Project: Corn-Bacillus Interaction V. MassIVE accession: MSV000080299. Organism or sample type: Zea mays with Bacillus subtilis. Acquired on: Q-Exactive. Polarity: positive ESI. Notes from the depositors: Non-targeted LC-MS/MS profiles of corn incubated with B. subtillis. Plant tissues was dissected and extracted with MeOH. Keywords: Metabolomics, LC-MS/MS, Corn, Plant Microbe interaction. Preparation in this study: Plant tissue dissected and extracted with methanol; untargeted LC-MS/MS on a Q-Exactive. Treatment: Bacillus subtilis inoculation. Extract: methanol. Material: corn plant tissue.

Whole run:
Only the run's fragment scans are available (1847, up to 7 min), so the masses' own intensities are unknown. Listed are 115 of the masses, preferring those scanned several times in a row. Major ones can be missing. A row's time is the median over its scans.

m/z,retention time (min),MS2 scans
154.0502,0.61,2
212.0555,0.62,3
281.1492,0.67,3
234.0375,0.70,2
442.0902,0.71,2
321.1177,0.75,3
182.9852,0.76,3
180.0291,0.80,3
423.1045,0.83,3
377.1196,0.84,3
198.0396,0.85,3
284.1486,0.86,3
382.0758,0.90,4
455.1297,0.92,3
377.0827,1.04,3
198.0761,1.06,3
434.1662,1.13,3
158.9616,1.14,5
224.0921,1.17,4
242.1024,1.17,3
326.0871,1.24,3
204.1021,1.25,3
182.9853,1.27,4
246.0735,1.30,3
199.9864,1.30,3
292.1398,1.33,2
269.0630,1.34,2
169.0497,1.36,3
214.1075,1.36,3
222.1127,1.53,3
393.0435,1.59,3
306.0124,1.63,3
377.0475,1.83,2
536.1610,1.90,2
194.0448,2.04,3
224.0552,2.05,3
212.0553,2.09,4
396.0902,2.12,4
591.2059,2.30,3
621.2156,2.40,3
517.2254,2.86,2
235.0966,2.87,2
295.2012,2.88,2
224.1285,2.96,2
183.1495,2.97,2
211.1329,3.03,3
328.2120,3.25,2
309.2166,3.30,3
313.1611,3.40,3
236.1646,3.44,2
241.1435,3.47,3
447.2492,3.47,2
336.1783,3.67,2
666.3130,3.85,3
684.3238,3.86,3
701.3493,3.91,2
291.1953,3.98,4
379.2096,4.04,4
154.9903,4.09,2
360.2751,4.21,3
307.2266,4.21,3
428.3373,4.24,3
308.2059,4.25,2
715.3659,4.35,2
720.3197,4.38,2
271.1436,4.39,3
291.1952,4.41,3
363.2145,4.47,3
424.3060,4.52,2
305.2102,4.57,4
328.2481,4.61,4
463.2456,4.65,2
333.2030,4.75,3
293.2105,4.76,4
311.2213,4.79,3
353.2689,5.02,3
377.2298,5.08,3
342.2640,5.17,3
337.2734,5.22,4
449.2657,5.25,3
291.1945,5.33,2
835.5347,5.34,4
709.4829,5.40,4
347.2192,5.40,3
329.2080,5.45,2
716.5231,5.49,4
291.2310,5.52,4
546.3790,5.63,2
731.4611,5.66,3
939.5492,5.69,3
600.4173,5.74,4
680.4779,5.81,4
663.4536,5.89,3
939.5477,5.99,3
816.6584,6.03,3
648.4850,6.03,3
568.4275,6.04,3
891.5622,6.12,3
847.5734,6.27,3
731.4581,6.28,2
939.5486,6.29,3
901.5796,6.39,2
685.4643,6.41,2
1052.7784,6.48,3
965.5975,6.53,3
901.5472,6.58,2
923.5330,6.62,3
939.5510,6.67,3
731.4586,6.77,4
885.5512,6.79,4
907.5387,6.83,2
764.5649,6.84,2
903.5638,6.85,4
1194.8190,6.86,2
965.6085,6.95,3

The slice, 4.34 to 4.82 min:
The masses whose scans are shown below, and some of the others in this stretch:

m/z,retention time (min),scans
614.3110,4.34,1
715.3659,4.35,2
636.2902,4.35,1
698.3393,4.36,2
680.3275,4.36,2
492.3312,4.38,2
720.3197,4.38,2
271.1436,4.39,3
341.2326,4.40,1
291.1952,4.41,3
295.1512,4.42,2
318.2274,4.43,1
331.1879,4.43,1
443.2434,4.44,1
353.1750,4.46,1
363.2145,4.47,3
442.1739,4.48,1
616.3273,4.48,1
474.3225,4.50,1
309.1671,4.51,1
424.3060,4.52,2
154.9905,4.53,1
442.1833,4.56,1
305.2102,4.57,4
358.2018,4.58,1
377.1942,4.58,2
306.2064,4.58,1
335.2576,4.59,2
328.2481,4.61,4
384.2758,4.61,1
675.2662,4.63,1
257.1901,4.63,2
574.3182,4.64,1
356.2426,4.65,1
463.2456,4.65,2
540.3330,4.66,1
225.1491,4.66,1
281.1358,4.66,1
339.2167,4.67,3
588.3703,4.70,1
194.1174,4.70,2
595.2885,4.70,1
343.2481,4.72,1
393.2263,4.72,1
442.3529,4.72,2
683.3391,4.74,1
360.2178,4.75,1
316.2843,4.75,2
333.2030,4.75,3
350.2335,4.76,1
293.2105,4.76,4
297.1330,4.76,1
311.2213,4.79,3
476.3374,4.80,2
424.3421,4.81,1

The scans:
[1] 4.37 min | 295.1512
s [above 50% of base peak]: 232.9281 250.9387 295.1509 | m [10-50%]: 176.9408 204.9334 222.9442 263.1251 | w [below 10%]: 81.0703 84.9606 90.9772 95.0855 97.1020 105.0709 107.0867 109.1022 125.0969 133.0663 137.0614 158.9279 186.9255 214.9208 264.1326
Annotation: C14H24NaO5+; most likely C14H24O5 as [M+Na]+. No structure assigned. Some main peaks are unassigned, so the spectrum may be mixed.

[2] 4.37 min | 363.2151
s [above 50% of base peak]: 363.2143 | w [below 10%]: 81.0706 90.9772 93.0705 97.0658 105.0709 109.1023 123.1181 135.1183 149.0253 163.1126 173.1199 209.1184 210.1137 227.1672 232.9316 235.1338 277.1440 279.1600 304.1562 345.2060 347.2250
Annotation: Losses from the precursor: H2O to 345.2060. By mass alone: 163.1126 C11H15O+, 93.0705 C7H9+, 81.0706 C6H9+. No formula scored well. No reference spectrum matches.

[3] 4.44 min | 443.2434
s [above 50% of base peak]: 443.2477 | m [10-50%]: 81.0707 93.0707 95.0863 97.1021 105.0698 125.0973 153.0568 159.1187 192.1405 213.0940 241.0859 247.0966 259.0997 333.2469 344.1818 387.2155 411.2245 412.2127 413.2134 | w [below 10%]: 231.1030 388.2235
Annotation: By mass alone: 105.0698 C8H9+, 97.1021 C7H13+, 95.0863 C7H11+, 93.0707 C7H9+, 81.0707 C6H9+. No formula scored well. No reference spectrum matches.

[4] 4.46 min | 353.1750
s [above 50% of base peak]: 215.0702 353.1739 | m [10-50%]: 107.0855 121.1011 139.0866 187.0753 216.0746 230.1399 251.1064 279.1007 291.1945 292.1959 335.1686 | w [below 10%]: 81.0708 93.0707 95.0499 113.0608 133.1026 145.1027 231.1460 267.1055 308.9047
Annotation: Best ion formula, uncertain: C22H25O4+. Estimated probability 0.63.
Peak assignments: 81.0708 C6H9+; 93.0707 C7H9+; 95.0499 C6H7O+; 107.0855 C8H11+; 121.1011 C9H13+; 187.0753 C12H11O2+; 215.0702 C13H11O3+; 251.1064 C17H15O2+; 279.1007 C18H15O3+; 353.1739 C22H25O4+ precursor

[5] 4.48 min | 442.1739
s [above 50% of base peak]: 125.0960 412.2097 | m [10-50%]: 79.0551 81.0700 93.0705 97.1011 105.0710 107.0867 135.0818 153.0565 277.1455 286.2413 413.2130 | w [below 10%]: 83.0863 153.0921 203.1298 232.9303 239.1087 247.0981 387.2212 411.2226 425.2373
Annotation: By mass alone: 97.1011 C7H13+, 93.0705 C7H9+, 83.0863 C6H11+, 81.0700 C6H9+, 79.0551 C6H7+. No formula scored well. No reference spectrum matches.

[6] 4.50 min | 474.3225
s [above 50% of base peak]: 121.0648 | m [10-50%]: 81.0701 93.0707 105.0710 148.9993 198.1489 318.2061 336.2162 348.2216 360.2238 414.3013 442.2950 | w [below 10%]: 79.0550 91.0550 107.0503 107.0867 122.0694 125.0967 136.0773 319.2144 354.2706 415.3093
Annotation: Best ion formula, uncertain: C28H44NO5+. Estimated probability 0.81.
Peak assignments: 79.0550 C6H7+; 81.0701 C6H9+; 91.0550 C7H7+; 93.0707 C7H9+; 121.0648 C8H9O+; 125.0967 C8H13O+; 198.1489 C11H20NO2+; 318.2061 C19H28NO3+; 336.2162 C19H30NO4+; 414.3013 C26H40NO3+; 442.2950 C27H40NO4+

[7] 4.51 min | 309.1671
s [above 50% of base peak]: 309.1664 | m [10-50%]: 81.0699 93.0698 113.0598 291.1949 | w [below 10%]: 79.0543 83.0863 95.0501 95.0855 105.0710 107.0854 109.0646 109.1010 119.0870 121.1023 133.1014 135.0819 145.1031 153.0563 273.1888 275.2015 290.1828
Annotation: C15H26NaO5+; most likely C15H26O5 as [M+Na]+. No structure assigned.

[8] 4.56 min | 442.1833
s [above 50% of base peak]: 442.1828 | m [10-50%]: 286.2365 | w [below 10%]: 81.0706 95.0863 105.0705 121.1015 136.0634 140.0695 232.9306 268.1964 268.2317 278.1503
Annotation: By mass alone: 121.1015 C9H13+, 105.0705 C8H9+, 95.0863 C7H11+, 81.0706 C6H9+. No formula scored well. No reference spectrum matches.

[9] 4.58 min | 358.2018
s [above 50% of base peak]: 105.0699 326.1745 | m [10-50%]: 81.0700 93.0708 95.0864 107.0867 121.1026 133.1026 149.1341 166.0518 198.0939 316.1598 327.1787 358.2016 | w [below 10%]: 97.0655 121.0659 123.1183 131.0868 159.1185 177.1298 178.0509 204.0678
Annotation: Losses from the precursor: CH4O to 326.1745. By mass alone: 105.0699 C8H9+, 97.0655 C6H9O+, 95.0864 C7H11+, 93.0708 C7H9+, 81.0700 C6H9+. No formula scored well. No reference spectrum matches.

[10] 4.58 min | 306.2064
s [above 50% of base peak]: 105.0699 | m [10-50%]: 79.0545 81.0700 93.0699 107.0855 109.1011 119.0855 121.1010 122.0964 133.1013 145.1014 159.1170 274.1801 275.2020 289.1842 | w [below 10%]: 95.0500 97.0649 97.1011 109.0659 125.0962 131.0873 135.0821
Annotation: C18H28NO3+; most likely C18H27NO3 as [M+H]+. No structure assigned. Estimated probability 0.99.
Peak assignments: 79.0545 C6H7+; 81.0700 C6H9+; 93.0699 C7H9+; 95.0500 C6H7O+; 97.0649 C6H9O+; 97.1011 C7H13+; 105.0699 C8H9+; 107.0855 C8H11+; 109.1011 C8H13+; 119.0855 C9H11+; 121.1010 C9H13+; 122.0964 C8H12N+; 125.0962 C8H13O+; 133.1013 C10H13+; 145.1014 C11H13+; 159.1170 C12H15+; 274.1801 C17H24NO2+
Chance of each structure for C18H27NO3 [M+H]+: 10-oxo-10-(2-phenylethylamino)decanoic acid, O=C(O)CCCCCCCCC(=O)NCCc1ccccc1 (in silico): 0.13; not listed: 0.87

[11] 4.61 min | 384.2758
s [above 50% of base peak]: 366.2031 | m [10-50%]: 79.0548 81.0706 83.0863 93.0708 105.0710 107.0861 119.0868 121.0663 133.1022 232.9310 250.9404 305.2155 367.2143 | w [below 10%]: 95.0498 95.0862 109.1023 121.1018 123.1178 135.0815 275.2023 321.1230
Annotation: By mass alone: 133.1022 C10H13+, 123.1178 C9H15+, 121.1018 C9H13+, 107.0861 C8H11+, 95.0862 C7H11+, 95.0498 C6H7O+, 93.0708 C7H9+, 83.0863 C6H11+, 81.0706 C6H9+, 79.0548 C6H7+. No formula scored well. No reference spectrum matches.

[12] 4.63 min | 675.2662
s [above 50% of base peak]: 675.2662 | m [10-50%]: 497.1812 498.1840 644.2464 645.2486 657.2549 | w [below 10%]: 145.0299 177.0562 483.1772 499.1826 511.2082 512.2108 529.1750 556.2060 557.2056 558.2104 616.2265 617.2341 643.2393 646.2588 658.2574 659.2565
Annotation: Level 4: C40H31FN8O2 | [M+H]+.
Peak assignments: 177.0562 C8H6FN4+; 497.1812 C29H21N8O+; 556.2060 C38H25FN4+•; 616.2265 C38H27FN7O+; 643.2393 C39H28FN8O+; 644.2464 C39H29FN8O+•; 645.2486 C39H30FN8O+; 646.2588 C39H31FN8O+•; 657.2549 C40H30FN8O+; 658.2574 C40H31FN8O+•; 675.2662 C40H32FN8O2+ precursor

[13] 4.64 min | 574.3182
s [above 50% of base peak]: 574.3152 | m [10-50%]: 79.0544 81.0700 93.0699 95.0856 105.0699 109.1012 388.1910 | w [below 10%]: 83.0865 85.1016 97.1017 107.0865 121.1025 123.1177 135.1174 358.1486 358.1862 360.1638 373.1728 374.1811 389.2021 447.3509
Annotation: By mass alone: 135.1174 C10H15+, 123.1177 C9H15+, 109.1012 C8H13+, 107.0865 C8H11+, 105.0699 C8H9+, 97.1017 C7H13+, 95.0856 C7H11+, 93.0699 C7H9+, 85.1016 C6H13+, 83.0865 C6H11+, 81.0700 C6H9+, 79.0544 C6H7+. No formula scored well. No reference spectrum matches.

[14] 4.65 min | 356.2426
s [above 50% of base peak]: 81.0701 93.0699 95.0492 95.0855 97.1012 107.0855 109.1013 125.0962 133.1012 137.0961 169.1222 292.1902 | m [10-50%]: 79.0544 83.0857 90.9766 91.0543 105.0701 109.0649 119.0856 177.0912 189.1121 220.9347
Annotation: Ion formula C19H34NO5+; adduct and structure open. Estimated probability 0.99.
Peak assignments: 79.0544 C6H7+; 81.0701 C6H9+; 83.0857 C6H11+; 91.0543 C7H7+; 93.0699 C7H9+; 95.0492 C6H7O+; 95.0855 C7H11+; 97.1012 C7H13+; 105.0701 C8H9+; 107.0855 C8H11+; 109.0649 C7H9O+; 109.1013 C8H13+; 119.0856 C9H11+; 125.0962 C8H13O+; 133.1012 C10H13+; 137.0961 C9H13O+; 169.1222 C10H17O2+; 177.0912 C11H13O2+; 189.1121 C9H17O4+; 292.1902 C17H26NO3+

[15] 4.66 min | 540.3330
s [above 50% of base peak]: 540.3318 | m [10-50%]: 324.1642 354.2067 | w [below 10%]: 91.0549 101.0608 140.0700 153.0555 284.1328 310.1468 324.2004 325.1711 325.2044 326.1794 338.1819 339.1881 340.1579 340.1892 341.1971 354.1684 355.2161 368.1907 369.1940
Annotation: By mass alone: 153.0555 C8H9O3+, 91.0549 C7H7+. No formula scored well. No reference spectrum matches.

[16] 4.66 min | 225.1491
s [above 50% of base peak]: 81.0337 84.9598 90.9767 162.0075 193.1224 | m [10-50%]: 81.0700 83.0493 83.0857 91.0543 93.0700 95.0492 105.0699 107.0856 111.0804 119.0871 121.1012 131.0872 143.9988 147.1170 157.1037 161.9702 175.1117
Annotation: C13H21O3+; most likely C13H20O3 as [M+H]+. No structure assigned. Estimated probability 0.81.
Peak assignments: 81.0337 C5H5O+; 81.0700 C6H9+; 83.0493 C5H7O+; 83.0857 C6H11+; 91.0543 C7H7+; 93.0700 C7H9+; 95.0492 C6H7O+; 105.0699 C8H9+; 107.0856 C8H11+; 111.0804 C7H11O+; 121.1012 C9H13+; 147.1170 C11H15+; 175.1117 C12H15O+; 193.1224 C12H17O2+
Chance of each structure for C13H20O3 [M+H]+: methyl 8-(furan-2-yl)octanoate, COC(=O)CCCCCCCc1ccco1: 0.38; not listed: 0.62

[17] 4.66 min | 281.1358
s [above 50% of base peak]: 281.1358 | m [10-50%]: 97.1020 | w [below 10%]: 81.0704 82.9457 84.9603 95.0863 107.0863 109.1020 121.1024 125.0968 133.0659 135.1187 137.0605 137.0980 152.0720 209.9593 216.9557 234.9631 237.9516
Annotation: By mass alone: 125.0968 C8H13O+, 109.1020 C8H13+, 107.0863 C8H11+, 97.1020 C7H13+, 95.0863 C7H11+, 81.0704 C6H9+. No formula scored well. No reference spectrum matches.

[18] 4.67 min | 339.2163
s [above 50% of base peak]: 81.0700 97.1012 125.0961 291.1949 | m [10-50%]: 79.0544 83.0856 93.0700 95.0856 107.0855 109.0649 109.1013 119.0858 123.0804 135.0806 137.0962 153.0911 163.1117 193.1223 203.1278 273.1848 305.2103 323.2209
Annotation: Ion formula C19H31O5+; adduct and structure open. Estimated probability 1.00.
Peak assignments: 79.0544 C6H7+; 81.0700 C6H9+; 83.0856 C6H11+; 93.0700 C7H9+; 95.0856 C7H11+; 97.1012 C7H13+; 107.0855 C8H11+; 109.0649 C7H9O+; 109.1013 C8H13+; 119.0858 C9H11+; 123.0804 C8H11O+; 125.0961 C8H13O+; 135.0806 C9H11O+; 137.0962 C9H13O+; 153.0911 C9H13O2+; 163.1117 C11H15O+; 193.1223 C12H17O2+; 203.1278 C10H19O4+; 273.1848 C18H25O2+; 291.1949 C18H27O3+

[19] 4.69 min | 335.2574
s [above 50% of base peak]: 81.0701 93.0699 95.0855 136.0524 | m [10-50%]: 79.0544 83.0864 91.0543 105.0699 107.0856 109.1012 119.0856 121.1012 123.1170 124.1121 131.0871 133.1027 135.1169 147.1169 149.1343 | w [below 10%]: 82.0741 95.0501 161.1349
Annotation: By mass alone: 147.1169 C11H15+, 135.1169 C10H15+, 124.1121 C8H14N+, 123.1170 C9H15+, 121.1012 C9H13+, 119.0856 C9H11+, 109.1012 C8H13+, 107.0856 C8H11+, 105.0699 C8H9+, 95.0855 C7H11+, 95.0501 C6H7O+, 93.0699 C7H9+, 91.0543 C7H7+, 83.0864 C6H11+, 81.0701 C6H9+, 79.0544 C6H7+. No formula scored well. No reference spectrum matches.

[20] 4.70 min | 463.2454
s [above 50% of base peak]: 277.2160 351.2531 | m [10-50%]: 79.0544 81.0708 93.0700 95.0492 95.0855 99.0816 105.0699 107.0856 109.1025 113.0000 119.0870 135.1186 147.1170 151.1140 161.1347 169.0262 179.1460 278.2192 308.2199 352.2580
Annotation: By mass alone: 147.1170 C11H15+, 107.0856 C8H11+, 105.0699 C8H9+, 95.0855 C7H11+, 93.0700 C7H9+, 81.0708 C6H9+, 79.0544 C6H7+. No formula scored well. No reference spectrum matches.

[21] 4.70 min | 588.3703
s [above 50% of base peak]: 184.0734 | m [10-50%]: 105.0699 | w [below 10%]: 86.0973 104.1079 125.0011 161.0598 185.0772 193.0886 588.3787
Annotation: Probably PC 22:3, C30H54NO8P, as [M+H]+. Estimated probability 0.90.
Peak assignments: 86.0973 C5H12N+; 105.0699 C8H9+; 161.0598 C10H9O2+; 184.0734 C5H15NO4P+

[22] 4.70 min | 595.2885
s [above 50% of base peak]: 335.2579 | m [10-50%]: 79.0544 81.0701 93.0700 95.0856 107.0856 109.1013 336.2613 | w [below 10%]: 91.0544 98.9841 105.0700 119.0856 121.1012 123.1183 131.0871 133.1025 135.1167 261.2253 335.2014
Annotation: Probably LPI 18:3, C27H47O12P, as [M+H]+. Estimated probability 0.73.
Peak assignments: 79.0544 C6H7+; 81.0701 C6H9+; 91.0544 C7H7+; 93.0700 C7H9+; 95.0856 C7H11+; 98.9841 H4O4P+; 105.0700 C8H9+; 107.0856 C8H11+; 109.1013 C8H13+; 119.0856 C9H11+; 121.1012 C9H13+; 135.1167 C10H15+; 335.2579 C21H35O3+

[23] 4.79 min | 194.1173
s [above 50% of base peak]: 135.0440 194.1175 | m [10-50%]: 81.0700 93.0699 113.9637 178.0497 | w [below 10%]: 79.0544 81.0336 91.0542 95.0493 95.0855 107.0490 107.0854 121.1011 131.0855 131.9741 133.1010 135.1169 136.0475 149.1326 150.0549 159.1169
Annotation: Best ion formula, uncertain: C11H16NO2+. Estimated probability 0.69.
Peak assignments: 79.0544 C6H7+; 81.0336 C5H5O+; 81.0700 C6H9+; 91.0542 C7H7+; 93.0699 C7H9+; 95.0493 C6H7O+; 95.0855 C7H11+; 107.0490 C7H7O+; 107.0854 C8H11+; 121.1011 C9H13+; 131.0855 C10H11+; 133.1010 C10H13+; 135.0440 C8H7O2+; 135.1169 C10H15+; 150.0549 C8H8NO2+; 194.1175 C11H16NO2+ precursor

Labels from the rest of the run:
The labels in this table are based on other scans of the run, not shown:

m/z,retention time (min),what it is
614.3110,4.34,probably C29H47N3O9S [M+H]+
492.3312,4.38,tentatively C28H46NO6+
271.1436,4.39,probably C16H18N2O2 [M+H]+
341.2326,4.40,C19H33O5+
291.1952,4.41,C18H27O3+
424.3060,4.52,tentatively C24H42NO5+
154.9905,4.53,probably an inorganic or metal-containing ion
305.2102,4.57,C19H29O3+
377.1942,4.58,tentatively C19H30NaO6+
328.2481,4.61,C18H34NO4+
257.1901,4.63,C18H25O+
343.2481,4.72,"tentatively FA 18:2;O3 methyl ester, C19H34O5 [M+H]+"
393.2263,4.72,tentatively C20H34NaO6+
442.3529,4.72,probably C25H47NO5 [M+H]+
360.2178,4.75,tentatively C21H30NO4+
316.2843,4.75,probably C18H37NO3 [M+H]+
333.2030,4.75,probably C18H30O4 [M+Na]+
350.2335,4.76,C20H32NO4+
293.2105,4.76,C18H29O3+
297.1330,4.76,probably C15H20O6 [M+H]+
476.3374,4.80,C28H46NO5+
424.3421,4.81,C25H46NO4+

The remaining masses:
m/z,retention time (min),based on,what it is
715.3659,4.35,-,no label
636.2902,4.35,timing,probably [M+Na]+ of the molecule that gives 614.3110 (C29H47N3O9S)
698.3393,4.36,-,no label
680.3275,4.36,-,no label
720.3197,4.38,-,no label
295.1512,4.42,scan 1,probably C14H24O5 [M+Na]+ (the spectrum may be mixed)
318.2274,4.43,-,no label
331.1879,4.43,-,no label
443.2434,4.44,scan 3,no label
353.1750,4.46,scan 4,tentatively C22H25O4+
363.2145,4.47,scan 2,no label
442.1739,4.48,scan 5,no label
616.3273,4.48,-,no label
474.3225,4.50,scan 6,tentatively C28H44NO5+
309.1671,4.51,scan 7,probably C15H26O5 [M+Na]+
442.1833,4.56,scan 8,no label
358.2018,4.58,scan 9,no label
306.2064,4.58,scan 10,probably C18H27NO3 [M+H]+
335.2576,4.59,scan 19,no label
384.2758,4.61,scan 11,no label
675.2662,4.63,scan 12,probably C40H31FN8O2 [M+H]+
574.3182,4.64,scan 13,no label
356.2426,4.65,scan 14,C19H34NO5+
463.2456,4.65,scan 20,no label
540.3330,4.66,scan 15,no label
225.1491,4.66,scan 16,probably C13H20O3 [M+H]+
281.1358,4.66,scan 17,no label
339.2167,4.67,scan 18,C19H31O5+
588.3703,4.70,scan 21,"likely PC 22:3, C30H54NO8P [M+H]+"
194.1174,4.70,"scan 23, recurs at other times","tentatively C11H16NO2+ (perhaps background, or a peak's tail)"
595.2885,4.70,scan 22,"likely LPI 18:3, C27H47O12P [M+H]+"
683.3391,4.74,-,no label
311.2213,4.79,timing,probably [M+H]+ of the molecule that gives 333.2030 (C18H30O4)

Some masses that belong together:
- At 4.34 min, 2 masses probably come from one molecule, C29H47N3O9S: 614.3110 [M+H]+ and 636.2902 [M+Na]+.
- At 4.75 min, 2 masses probably come from one molecule, C18H30O4: 333.2030 [M+Na]+ and 311.2213 [M+H]+.